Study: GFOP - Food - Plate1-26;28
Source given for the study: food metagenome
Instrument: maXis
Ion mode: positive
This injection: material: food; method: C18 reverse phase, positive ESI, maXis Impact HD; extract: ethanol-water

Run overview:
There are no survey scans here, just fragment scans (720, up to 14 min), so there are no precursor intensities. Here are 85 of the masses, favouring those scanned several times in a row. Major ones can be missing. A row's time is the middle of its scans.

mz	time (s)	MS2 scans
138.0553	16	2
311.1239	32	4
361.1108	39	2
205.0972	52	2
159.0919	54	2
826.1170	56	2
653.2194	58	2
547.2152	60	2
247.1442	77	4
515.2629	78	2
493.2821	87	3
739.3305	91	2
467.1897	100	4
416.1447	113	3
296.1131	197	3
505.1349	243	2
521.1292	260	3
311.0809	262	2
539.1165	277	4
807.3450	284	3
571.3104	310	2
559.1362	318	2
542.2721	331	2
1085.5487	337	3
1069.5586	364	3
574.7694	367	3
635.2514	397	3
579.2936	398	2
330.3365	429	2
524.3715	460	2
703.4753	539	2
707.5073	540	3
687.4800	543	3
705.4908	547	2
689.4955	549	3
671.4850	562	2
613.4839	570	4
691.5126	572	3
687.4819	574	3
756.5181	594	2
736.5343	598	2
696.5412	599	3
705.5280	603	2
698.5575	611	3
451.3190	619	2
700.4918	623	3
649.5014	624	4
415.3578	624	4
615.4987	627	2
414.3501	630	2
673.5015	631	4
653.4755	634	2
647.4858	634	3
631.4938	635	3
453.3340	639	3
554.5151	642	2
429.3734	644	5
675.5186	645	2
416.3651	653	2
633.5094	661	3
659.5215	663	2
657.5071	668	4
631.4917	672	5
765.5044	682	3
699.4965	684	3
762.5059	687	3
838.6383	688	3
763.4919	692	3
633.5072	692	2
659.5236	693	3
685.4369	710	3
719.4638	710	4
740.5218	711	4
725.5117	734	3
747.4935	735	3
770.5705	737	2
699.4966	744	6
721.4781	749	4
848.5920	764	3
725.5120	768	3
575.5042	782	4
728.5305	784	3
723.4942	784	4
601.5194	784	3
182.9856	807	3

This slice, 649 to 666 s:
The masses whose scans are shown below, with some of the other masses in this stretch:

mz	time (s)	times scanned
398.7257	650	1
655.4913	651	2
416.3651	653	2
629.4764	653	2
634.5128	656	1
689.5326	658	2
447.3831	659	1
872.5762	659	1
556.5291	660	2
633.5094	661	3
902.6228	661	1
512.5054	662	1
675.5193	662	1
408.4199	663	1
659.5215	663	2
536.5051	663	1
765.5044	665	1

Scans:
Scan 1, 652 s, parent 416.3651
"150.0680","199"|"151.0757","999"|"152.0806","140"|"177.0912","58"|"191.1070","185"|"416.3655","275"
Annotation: Tentative formulas, best first: C24H51NO2P+, score 0.14.

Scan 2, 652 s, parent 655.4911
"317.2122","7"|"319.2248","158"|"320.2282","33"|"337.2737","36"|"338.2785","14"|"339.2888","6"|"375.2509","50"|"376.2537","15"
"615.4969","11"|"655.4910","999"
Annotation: Ion C39H68NaO6+, likely [M+Na]+ of C39H68O6; structure open.
Annotated peaks: 655.4910 = C39H68NaO6+ precursor | 375.2509 = C21H36NaO4+ | 337.2737 = C21H37O3+ | 319.2248 = C18H32NaO3+ | 317.2122 = C20H29O3+

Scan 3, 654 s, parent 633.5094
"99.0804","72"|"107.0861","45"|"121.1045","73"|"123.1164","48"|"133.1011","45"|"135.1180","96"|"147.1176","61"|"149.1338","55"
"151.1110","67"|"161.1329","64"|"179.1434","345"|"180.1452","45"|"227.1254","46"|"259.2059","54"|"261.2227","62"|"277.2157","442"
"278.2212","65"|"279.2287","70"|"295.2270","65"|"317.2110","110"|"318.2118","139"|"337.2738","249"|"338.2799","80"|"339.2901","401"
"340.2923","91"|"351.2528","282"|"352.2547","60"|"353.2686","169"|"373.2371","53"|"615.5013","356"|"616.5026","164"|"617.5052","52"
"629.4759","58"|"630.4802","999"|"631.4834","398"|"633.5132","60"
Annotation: Ion formula C39H69O6+; adduct and structure open.

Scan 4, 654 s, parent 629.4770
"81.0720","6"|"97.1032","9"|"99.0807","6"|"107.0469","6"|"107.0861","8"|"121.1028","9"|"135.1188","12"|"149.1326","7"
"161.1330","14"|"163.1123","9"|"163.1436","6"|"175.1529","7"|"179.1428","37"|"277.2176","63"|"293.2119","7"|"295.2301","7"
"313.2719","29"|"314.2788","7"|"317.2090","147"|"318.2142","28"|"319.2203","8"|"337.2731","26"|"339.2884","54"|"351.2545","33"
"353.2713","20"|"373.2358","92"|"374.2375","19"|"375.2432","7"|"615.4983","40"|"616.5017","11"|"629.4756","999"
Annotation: Tentative composition C37H66NaO6+.
Annotated peaks: 629.4756 = C37H66NaO6+ precursor | 373.2358 = C21H34NaO4+ | 351.2545 = C21H35O4+ | 339.2884 = C19H40NaO3+ | 337.2731 = C19H38NaO3+ | 317.2090 = C18H30NaO3+ | 293.2119 = C18H29O3+ | 277.2176 = C18H29O2+ | 179.1428 = C12H19O+ | 163.1123 = C11H15O+ | 161.1330 = C12H17+ | 149.1326 = C11H17+ | 107.0861 = C8H11+ | 107.0469 = C5H8NaO+ | 99.0807 = C6H11O+

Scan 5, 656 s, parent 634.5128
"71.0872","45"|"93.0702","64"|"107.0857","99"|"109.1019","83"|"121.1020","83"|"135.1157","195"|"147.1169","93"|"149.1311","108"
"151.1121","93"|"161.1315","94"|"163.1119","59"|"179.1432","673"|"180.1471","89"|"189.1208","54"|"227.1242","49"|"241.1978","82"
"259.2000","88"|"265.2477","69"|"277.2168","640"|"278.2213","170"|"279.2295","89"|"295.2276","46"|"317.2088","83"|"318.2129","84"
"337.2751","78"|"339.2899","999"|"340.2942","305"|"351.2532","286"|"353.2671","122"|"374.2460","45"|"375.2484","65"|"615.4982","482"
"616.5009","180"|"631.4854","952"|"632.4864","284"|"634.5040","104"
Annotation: Tentative composition C39H69O6+.

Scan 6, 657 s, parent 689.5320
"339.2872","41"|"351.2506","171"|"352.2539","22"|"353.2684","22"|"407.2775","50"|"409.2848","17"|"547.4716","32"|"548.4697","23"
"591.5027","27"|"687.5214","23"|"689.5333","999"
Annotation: Tentative composition C40H74NaO7+.
Annotated peaks: 689.5333 = C40H74NaO7+ precursor | 407.2775 = C22H40NaO5+ | 353.2684 = C21H37O4+ | 351.2506 = C19H36NaO4+ | 339.2872 = C19H40NaO3+

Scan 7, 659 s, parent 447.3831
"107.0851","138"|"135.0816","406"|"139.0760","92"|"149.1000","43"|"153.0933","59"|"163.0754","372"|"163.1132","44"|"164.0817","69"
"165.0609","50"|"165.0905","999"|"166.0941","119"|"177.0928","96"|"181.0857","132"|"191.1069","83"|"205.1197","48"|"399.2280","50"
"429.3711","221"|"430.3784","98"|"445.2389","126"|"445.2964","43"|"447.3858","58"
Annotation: Tentative composition C29H51O3+. This ion alone may not settle the call.
Annotated peaks: 447.3858 = C29H51O3+ precursor | 191.1069 = C12H15O2+ | 181.0857 = C10H13O3+ | 165.0905 = C10H13O2+ | 163.0754 = C10H11O2+ | 139.0760 = C8H11O2+ | 135.0816 = C9H11O+ | 107.0851 = C8H11+

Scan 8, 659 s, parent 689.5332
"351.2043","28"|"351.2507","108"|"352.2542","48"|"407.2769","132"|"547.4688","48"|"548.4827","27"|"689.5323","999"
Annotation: Tentative composition C40H74NaO7+.
Annotated peaks: 689.5323 = C40H74NaO7+ precursor | 548.4827 = C35H64O4+• | 407.2769 = C22H40NaO5+ | 351.2507 = C19H36NaO4+

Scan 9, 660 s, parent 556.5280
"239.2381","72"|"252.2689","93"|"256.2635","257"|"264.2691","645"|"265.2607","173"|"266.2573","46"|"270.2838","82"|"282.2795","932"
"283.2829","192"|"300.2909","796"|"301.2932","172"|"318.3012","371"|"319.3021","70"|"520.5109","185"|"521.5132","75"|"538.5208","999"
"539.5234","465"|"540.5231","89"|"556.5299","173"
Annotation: Ion formula C34H70NO4+; adduct and structure open. Likely class: Sphingolipids.
Annotated peaks: 556.5299 = C34H70NO4+ precursor | 538.5208 = C34H68NO3+ (H2O lost) | 520.5109 = C34H66NO2+ (2 H2O lost) | 318.3012 = C18H40NO3+ | 300.2909 = C18H38NO2+ | 282.2795 = C18H36NO+ | 264.2691 = C18H34N+ | 256.2635 = C16H34NO+ | 252.2689 = C17H34N+ | 239.2381 = C16H31O+

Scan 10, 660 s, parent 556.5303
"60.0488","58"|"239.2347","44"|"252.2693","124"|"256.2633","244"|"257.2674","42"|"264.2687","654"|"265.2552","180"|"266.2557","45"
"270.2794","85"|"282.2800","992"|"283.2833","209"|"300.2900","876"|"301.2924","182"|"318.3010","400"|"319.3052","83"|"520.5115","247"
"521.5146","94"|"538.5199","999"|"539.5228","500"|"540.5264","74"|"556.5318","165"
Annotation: Probably Cer 34:0;O3, C34H69NO4, as [M+H]+.
Annotated peaks: 556.5318 = C34H70NO4+ precursor | 538.5199 = C34H68NO3+ (H2O lost) | 520.5115 = C34H66NO2+ (2 H2O lost) | 318.3010 = C18H40NO3+ | 300.2900 = C18H38NO2+ | 282.2800 = C18H36NO+ | 270.2794 = C17H36NO+ | 264.2687 = C18H34N+ | 256.2633 = C16H34NO+ | 252.2693 = C17H34N+

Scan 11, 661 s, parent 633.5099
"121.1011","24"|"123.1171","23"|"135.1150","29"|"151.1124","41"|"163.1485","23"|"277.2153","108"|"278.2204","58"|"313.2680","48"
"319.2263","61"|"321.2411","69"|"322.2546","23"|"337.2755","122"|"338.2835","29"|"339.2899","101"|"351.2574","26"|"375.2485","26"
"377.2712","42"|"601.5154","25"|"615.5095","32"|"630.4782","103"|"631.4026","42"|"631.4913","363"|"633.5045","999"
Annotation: Small ions: 163.1485 C12H19+, 151.1124 C10H15O+, 123.1171 C9H15+, 121.1011 C9H13+.

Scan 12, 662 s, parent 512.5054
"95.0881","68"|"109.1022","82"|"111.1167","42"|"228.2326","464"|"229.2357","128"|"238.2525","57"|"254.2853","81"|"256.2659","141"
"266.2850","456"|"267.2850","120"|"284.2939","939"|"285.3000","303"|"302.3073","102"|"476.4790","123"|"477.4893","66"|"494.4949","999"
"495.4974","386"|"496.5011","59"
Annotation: A weak lead: Cer 32:0;O2, C32H65NO3, [M+H]+.

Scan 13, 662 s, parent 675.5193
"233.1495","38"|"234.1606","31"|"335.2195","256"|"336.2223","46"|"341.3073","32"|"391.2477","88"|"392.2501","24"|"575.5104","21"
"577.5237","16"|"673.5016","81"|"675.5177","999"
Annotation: Ion C39H72NaO7+, likely [M+Na]+ of C39H72O7; structure open.
Annotated peaks: 675.5177 = C39H72NaO7+ precursor | 391.2477 = C21H36NaO5+ | 335.2195 = C18H32NaO4+

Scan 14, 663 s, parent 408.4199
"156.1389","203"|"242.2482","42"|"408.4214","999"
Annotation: Tentative composition C27H54NO+.
Annotated peaks: 408.4214 = C27H54NO+ precursor | 242.2482 = C15H32NO+ (C12H22 lost) | 156.1389 = C9H18NO+

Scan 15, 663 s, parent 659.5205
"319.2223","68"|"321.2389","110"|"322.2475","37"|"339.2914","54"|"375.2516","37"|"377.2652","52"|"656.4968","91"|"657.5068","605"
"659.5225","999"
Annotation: Ion formula C39H72NaO6+; adduct and structure open.

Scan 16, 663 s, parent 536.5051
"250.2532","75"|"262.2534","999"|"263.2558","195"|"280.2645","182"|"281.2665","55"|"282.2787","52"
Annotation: A weak lead: Cer 34:2;O2, C34H65NO3, [M+H]+.
Annotated peaks: 282.2787 = C18H36NO+ | 280.2645 = C18H34NO+ | 262.2534 = C18H32N+ | 250.2532 = C17H32N+

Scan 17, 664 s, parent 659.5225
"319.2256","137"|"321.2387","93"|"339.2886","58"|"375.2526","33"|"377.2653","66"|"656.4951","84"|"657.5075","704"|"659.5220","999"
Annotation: Ion formula C39H72NaO6+; adduct and structure open.

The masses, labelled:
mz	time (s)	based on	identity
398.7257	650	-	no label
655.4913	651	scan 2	probably C39H68O6 [M+Na]+
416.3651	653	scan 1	no label
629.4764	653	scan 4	tentatively C37H66NaO6+
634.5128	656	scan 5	perhaps an isotope peak of C39H69O6+
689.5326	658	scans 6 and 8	tentatively C40H74NaO7+
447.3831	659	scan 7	tentatively C29H51O3+
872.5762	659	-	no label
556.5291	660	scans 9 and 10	likely Cer 34:0;O3, C34H69NO4 [M+H]+
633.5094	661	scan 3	probably C39H69O6+
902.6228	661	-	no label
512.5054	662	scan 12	tentatively Cer 32:0;O2, C32H65NO3 [M+H]+
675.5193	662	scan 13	probably C39H72O7 [M+Na]+
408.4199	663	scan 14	tentatively C27H54NO+
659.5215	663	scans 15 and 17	probably C39H72NaO6+
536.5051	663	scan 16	tentatively Cer 34:2;O2, C34H65NO3 [M+H]+
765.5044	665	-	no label